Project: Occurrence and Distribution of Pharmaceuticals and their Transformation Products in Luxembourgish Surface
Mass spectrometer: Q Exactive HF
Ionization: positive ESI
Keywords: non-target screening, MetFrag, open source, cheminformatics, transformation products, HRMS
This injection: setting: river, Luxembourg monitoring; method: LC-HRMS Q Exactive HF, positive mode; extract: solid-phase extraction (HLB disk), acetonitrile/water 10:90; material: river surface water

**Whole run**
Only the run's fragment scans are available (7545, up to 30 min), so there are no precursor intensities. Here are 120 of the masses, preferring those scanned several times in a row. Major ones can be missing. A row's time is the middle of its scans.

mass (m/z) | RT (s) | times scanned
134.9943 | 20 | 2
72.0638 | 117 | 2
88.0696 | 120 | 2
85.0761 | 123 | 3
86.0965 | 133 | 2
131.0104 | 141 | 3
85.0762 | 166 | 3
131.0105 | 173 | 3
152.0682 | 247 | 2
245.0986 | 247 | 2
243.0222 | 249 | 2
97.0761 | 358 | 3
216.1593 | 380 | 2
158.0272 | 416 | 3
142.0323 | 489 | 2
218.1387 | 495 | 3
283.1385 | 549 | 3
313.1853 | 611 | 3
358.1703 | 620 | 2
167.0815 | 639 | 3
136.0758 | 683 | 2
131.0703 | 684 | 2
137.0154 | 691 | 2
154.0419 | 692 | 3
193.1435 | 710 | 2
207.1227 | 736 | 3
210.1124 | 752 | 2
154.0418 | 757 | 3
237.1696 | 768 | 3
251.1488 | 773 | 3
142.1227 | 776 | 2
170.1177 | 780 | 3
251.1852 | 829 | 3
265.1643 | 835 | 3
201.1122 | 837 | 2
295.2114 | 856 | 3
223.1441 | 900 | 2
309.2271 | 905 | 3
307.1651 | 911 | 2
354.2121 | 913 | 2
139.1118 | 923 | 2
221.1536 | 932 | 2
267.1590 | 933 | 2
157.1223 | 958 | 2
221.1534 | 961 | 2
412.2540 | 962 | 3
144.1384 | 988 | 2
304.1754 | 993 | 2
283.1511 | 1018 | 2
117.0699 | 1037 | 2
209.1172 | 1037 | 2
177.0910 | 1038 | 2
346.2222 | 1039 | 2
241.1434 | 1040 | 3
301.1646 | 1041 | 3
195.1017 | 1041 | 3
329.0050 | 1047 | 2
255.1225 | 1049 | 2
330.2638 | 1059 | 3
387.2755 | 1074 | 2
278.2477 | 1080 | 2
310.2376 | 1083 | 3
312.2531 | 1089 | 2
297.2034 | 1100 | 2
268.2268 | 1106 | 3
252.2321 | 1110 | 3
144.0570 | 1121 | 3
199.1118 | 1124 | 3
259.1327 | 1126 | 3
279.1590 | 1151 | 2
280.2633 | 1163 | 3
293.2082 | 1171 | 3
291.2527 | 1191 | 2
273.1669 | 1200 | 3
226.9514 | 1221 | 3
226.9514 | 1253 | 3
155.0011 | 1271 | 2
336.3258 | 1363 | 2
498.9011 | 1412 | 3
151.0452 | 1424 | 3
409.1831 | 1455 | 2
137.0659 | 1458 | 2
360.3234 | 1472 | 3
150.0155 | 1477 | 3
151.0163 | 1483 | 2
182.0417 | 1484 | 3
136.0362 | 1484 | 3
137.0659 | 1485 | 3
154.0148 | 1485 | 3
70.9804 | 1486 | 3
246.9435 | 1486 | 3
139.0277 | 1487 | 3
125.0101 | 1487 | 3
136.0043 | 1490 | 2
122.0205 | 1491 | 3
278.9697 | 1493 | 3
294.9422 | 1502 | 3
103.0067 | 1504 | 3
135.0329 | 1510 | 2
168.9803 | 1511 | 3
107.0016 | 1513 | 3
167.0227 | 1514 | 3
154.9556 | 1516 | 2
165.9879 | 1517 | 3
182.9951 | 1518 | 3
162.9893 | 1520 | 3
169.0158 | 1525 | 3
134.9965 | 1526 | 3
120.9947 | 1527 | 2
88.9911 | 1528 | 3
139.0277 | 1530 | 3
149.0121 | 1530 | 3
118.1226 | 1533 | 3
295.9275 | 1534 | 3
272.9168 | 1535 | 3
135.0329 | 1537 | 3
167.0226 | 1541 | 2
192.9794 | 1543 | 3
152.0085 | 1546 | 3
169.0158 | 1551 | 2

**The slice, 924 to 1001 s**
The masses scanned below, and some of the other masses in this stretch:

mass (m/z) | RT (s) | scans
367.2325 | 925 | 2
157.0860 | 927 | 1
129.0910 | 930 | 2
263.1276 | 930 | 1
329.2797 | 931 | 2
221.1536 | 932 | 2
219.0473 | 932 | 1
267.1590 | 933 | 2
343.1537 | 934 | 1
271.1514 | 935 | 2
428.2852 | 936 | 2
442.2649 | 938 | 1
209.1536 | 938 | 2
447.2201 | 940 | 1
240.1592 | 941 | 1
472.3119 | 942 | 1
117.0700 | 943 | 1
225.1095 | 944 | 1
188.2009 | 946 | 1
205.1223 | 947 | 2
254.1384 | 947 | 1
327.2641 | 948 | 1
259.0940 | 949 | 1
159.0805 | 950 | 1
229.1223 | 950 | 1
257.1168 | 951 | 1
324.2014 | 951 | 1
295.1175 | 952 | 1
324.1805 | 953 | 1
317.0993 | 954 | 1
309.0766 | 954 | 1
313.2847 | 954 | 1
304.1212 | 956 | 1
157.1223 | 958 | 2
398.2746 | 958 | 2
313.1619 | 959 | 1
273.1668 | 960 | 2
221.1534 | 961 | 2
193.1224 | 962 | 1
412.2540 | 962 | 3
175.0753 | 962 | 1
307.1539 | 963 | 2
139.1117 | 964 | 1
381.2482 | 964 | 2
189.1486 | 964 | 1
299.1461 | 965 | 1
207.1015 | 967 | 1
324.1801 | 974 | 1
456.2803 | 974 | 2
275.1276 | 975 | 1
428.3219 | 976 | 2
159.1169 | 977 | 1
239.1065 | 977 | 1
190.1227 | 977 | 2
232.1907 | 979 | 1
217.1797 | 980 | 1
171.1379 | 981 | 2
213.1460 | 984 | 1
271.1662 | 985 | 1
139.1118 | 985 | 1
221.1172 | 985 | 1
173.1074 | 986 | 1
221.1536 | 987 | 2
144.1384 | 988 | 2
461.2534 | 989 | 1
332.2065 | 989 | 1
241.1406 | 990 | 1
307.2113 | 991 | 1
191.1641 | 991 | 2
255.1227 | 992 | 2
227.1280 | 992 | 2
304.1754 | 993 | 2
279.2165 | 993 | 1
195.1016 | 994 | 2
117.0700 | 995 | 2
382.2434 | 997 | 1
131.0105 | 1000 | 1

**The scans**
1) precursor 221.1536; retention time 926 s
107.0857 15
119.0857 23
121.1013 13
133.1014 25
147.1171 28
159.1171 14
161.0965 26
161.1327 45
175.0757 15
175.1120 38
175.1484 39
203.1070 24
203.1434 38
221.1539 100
The ion is C14H21O2+. (p = 0.99).
Peak assignments:
  107.0857 C8H11+
  119.0857 C9H11+
  121.1013 C9H13+
  133.1014 C10H13+
  147.1171 C11H15+
  159.1171 C12H15+
  161.0965 C11H13O+
  161.1327 C12H17+
  175.1120 C12H15O+
  175.1484 C13H19+
  203.1434 C14H19O+
  221.1539 C14H21O2+ precursor

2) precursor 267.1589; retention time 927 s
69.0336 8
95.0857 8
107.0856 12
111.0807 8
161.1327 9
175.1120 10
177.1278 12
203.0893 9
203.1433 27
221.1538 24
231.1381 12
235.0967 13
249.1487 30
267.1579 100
The ion is C15H23O4+. (p = 1.00). Class: Prenol lipids.
Peak assignments:
  69.0336 C4H5O+
  95.0857 C7H11+
  107.0856 C8H11+
  111.0807 C7H11O+
  161.1327 C12H17+
  175.1120 C12H15O+
  177.1278 C12H17O+
  203.1433 C14H19O+
  221.1538 C14H21O2+
  231.1381 C15H19O2+
  249.1487 C15H21O3+
  267.1579 C15H23O4+ precursor

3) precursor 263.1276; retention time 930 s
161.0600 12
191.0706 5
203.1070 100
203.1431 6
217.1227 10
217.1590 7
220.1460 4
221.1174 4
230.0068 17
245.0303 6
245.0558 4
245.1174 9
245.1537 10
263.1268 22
The ion is C15H19O4+. (p = 1.00).
Peak assignments:
  161.0600 C10H9O2+
  191.0706 C11H11O3+
  203.1070 C13H15O2+
  217.1227 C14H17O2+
  221.1174 C13H17O3+
  245.1174 C15H17O3+
  263.1268 C15H19O4+ precursor

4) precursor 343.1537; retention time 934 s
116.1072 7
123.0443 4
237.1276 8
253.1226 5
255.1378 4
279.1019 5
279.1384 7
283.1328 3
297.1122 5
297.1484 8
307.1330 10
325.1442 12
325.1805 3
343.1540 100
The ion is C20H23O5+. (p = 1.00).
Peak assignments:
  123.0443 C7H7O2+
  237.1276 C17H17O+
  253.1226 C17H17O2+
  255.1378 C17H19O2+
  279.1019 C18H15O3+
  279.1384 C19H19O2+
  283.1328 C18H19O3+
  297.1122 C18H17O4+
  297.1484 C19H21O3+
  307.1330 C20H19O3+
  325.1442 C20H21O4+
  343.1540 C20H23O5+ precursor

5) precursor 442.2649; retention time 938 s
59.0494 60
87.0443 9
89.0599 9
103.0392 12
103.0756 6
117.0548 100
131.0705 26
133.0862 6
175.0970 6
Ion C19H40NO10+, likely [M+NH4]+ of C19H36O10; structure open. (p = 0.92).
Peak assignments:
  59.0494 C3H7O+
  87.0443 C4H7O2+
  89.0599 C4H9O2+
  103.0392 C4H7O3+
  103.0756 C5H11O2+
  117.0548 C5H9O3+
  131.0705 C6H11O3+
  133.0862 C6H13O3+
  175.0970 C8H15O4+

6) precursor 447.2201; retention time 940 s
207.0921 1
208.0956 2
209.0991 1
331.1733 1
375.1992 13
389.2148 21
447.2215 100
Elutes with scan 5, and the two masses fit one molecule, C19H36O10, as [M+NH4]+ there and [M+Na]+ here. The ion is then C19H36NaO10+.
Peak assignments:
  331.1733 C14H28NaO7+
  375.1992 C16H32NaO8+
  389.2148 C17H34NaO8+
  447.2215 C19H36NaO10+ precursor
Structure candidates for C19H36O10 [M+Na]+, most likely first:
  0.20 C=COCCOCCOCCOCCOCCOCCOCCOCCC(=O)O
  0.80 something else

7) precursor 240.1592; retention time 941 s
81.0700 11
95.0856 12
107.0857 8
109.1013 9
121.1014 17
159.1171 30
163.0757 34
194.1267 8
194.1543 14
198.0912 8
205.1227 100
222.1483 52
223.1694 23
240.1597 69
The ion is C13H22NO3+. (p = 1.00).
Peak assignments:
  81.0700 C6H9+
  95.0856 C7H11+
  107.0857 C8H11+
  109.1013 C8H13+
  121.1014 C9H13+
  159.1171 C12H15+
  163.0757 C10H11O2+
  194.1543 C12H20NO+
  205.1227 C13H17O2+
  222.1483 C13H20NO2+
  240.1597 C13H22NO3+ precursor

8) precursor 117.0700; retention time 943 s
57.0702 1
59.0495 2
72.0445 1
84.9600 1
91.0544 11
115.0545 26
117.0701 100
The ion is C9H9+.

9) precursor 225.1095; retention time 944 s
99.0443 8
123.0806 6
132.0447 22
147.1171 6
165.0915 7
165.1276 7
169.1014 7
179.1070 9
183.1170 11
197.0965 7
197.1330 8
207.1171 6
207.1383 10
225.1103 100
Best ion formula, uncertain: C10H18NaO4+. The call may need more than this one scan.

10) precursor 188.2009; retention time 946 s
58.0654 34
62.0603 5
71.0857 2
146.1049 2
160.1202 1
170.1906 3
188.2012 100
Ion C11H26NO+, likely [M+H]+ of C11H25NO; structure open. (p = 0.85).
Peak assignments:
  58.0654 C3H8N+
  62.0603 C2H8NO+
  71.0857 C5H11+
  170.1906 C11H24N+
  188.2012 C11H26NO+ precursor

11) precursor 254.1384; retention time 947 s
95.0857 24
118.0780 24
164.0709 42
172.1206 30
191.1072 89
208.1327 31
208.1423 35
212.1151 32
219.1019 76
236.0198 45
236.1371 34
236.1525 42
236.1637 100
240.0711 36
Best ion formula, uncertain: C13H20NO4+.

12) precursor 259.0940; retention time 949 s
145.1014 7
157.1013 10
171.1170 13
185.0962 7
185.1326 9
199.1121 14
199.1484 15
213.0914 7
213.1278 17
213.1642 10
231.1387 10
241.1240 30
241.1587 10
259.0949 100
Ion C13H16NaO4+, likely [M+Na]+ of C13H16O4; structure open.

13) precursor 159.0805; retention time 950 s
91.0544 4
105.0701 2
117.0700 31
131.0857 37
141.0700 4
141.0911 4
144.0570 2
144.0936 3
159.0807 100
The ion is C11H11O+. (p = 0.99).
Peak assignments:
  91.0544 C7H7+
  105.0701 C8H9+
  117.0700 C9H9+
  131.0857 C10H11+
  141.0700 C11H9+
  159.0807 C11H11O+ precursor

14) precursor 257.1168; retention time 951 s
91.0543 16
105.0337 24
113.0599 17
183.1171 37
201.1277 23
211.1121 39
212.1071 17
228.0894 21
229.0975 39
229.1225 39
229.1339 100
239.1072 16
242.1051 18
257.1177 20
The ion is C16H17O3+. (p = 0.99).
Peak assignments:
  91.0543 C7H7+
  105.0337 C7H5O+
  113.0599 C6H9O2+
  183.1171 C14H15+
  201.1277 C14H17O+
  211.1121 C15H15O+
  229.1225 C15H17O2+
  239.1072 C16H15O2+
  257.1177 C16H17O3+ precursor

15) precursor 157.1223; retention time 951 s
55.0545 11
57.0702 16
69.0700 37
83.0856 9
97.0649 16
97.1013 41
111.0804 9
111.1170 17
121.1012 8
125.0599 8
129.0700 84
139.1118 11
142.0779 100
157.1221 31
Ion C9H17O2+, likely [M+H]+ of C9H16O2; structure open.

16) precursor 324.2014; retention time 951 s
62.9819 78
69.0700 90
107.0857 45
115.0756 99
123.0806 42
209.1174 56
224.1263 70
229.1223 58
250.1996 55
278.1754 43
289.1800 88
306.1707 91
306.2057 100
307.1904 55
Best ion formula, uncertain: C14H30NO7+. The call may need more than this one scan. (p = 0.68).
Peak assignments:
  69.0700 C5H9+
  107.0857 C8H11+
  115.0756 C6H11O2+
  123.0806 C8H11O+
  209.1174 C12H17O3+

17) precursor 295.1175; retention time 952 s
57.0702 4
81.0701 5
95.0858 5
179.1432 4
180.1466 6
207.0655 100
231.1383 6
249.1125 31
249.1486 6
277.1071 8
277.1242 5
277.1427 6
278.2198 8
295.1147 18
Ion C15H19O6+, likely [M+H]+ of C15H18O6; structure open. (p = 0.94).
Peak assignments:
  57.0702 C4H9+
  81.0701 C6H9+
  95.0858 C7H11+
  179.1432 C12H19O+
  207.0655 C11H11O4+
  249.1125 C14H17O4+
  277.1071 C15H17O5+
  295.1147 C15H19O6+ precursor
Structure candidates for C15H18O6 [M+H]+, most likely first:
  0.34 COc1c(C)c2c(c(O)c1CCC(C)C(=O)O)C(=O)OC2
  0.11 COc1c(CCC(C)C(=O)O)c(O)c(C)c2c1C(=O)OC2
  0.55 something else

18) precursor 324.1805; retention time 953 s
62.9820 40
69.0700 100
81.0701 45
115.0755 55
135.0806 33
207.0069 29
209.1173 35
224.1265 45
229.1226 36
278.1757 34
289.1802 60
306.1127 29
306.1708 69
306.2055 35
The ion is C17H26NO5+. (p = 0.93).
Peak assignments:
  69.0700 C5H9+
  81.0701 C6H9+
  115.0755 C6H11O2+
  135.0806 C9H11O+
  209.1173 C12H17O3+
  229.1226 C15H17O2+
  278.1757 C16H24NO3+
  306.1708 C17H24NO4+

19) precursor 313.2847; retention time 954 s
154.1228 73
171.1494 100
The ion is C18H37N2O2+. (p = 0.96).
Peak assignments:
  154.1228 C9H16NO+
  171.1494 C9H19N2O+

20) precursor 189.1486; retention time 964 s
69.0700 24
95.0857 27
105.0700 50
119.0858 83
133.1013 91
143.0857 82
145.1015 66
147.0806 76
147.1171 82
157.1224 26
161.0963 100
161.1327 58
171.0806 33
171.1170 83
Mass differences fit CH4O to 157.1224. Fragments with one fitting formula: 69.0700 C5H9+.

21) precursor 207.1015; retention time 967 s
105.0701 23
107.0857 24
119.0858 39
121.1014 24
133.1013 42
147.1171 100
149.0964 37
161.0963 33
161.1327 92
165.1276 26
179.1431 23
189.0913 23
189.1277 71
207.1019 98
The ion is C12H15O3+. (p = 0.99).
Peak assignments:
  105.0701 C8H9+
  107.0857 C8H11+
  119.0858 C9H11+
  121.1014 C9H13+
  133.1013 C10H13+
  149.0964 C10H13O+
  161.0963 C11H13O+
  189.0913 C12H13O2+
  207.1019 C12H15O3+ precursor

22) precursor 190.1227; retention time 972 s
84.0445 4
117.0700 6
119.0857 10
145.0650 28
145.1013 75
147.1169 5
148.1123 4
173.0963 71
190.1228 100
The ion is C12H16NO+. (p = 1.00).
Peak assignments:
  84.0445 C4H6NO+
  117.0700 C9H9+
  119.0857 C9H11+
  145.0650 C10H9O+
  145.1013 C11H13+
  147.1169 C11H15+
  148.1123 C10H14N+
  173.0963 C12H13O+
  190.1228 C12H16NO+ precursor

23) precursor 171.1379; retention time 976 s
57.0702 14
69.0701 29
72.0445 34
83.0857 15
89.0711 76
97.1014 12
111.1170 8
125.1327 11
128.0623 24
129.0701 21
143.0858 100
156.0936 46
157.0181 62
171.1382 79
The ion is C10H19O2+. May be an in-source fragment.

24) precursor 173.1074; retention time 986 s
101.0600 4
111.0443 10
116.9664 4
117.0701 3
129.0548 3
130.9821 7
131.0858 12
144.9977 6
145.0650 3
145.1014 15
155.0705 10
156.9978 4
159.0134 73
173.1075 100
Fragments with one fitting formula: 145.1014 C11H13+, 131.0858 C10H11+.

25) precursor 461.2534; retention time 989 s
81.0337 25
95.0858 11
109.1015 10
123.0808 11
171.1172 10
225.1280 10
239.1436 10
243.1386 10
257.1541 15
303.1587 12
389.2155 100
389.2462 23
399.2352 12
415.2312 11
The ion is C26H37O7+. This scan alone may not settle the call.

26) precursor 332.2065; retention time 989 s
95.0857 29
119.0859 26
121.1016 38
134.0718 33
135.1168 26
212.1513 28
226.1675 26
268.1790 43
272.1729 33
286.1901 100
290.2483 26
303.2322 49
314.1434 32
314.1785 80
The ion is C16H30NO6+. This scan alone may not settle the call.

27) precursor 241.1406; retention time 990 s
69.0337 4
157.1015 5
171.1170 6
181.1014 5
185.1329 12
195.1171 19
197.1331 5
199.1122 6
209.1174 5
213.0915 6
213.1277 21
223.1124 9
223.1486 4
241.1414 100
Unknown.

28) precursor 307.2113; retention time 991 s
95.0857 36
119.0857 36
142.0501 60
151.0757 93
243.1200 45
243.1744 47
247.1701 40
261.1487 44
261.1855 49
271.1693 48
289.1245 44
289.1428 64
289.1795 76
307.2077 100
Fragments with one fitting formula: 95.0857 C7H11+.

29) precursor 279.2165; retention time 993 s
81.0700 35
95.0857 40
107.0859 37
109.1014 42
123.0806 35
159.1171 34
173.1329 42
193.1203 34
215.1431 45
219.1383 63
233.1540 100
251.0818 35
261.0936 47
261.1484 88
Best ion formula, uncertain: C14H31O5+. The call may need more than this one scan.

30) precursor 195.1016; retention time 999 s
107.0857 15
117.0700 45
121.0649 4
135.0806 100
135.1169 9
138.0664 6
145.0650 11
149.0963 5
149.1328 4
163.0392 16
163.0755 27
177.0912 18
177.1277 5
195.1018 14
The ion is C11H15O3+. (p = 1.00).
Peak assignments:
  107.0857 C8H11+
  117.0700 C9H9+
  121.0649 C8H9O+
  135.0806 C9H11O+
  145.0650 C10H9O+
  149.0963 C10H13O+
  163.0755 C10H11O2+
  177.0912 C11H13O2+
  195.1018 C11H15O3+ precursor

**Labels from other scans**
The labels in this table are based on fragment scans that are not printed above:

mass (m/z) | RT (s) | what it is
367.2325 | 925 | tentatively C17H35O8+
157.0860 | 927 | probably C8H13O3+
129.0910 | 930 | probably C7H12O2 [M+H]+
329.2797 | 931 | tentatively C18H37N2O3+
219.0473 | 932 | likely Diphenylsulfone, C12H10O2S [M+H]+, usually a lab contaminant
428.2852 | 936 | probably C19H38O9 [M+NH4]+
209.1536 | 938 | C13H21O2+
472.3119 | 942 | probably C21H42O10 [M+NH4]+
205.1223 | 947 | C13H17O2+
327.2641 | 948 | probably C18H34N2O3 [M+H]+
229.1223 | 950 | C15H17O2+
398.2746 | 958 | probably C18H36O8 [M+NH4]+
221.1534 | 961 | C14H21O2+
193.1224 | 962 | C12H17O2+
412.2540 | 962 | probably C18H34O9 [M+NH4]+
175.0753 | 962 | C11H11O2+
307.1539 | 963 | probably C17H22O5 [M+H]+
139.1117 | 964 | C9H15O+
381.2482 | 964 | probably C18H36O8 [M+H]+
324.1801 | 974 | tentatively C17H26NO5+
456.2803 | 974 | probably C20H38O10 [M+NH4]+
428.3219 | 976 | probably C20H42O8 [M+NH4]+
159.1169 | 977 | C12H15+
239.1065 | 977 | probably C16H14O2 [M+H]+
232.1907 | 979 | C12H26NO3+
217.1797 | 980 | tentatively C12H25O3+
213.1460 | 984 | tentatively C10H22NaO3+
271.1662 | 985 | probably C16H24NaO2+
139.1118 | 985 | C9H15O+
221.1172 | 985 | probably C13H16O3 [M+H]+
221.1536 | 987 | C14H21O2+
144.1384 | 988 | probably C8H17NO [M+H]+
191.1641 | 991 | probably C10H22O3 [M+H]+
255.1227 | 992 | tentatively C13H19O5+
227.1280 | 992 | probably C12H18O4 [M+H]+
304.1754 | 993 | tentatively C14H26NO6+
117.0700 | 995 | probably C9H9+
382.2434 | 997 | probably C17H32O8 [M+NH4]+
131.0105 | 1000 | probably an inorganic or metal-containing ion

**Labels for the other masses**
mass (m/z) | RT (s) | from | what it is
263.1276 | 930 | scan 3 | C15H19O4+
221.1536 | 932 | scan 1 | C14H21O2+
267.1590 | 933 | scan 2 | C15H23O4+
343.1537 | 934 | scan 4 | C20H23O5+
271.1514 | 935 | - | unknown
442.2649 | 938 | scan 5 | probably C19H36O10 [M+NH4]+
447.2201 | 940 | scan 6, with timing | probably [M+Na]+ of the molecule that gives 442.2649 (C19H36O10)
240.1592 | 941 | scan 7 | C13H22NO3+
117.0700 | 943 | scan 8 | probably C9H9+
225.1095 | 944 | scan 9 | tentatively C10H18NaO4+
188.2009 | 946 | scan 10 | probably C11H25NO [M+H]+
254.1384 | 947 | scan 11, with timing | probably [M+NH4]+ of the molecule that gives 259.0940 (C13H16O4)
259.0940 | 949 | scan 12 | probably C13H16O4 [M+Na]+
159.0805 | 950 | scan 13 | C11H11O+
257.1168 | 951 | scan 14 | C16H17O3+
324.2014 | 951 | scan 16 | tentatively C14H30NO7+
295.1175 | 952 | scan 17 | probably C15H18O6 [M+H]+
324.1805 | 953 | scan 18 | C17H26NO5+
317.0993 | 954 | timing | probably [M+Na]+ of the molecule that gives 295.1175 (C15H18O6)
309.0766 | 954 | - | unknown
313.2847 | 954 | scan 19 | C18H37N2O2+
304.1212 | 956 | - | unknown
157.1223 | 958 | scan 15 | probably C9H16O2 [M+H]+
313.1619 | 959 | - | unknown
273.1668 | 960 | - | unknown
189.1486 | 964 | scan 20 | unknown
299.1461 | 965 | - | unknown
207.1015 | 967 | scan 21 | C12H15O3+
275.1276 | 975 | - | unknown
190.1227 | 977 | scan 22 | C12H16NO+
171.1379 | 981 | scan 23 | probably C10H19O2+
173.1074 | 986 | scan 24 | unknown
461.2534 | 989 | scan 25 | probably C26H37O7+
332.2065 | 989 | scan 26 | probably C16H30NO6+
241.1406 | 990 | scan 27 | unknown
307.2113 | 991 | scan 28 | unknown
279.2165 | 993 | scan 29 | tentatively C14H31O5+
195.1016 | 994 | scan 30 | C11H15O3+

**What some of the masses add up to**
- At 938 s, 2 masses probably come from one molecule, C19H36O10: 442.2649 [M+NH4]+ and 447.2201 [M+Na]+.
- At 949 s, 2 masses probably come from one molecule, C13H16O4: 259.0940 [M+Na]+ and 254.1384 [M+NH4]+.
- At 952 s, 2 masses probably come from one molecule, C15H18O6: 295.1175 [M+H]+ and 317.0993 [M+Na]+.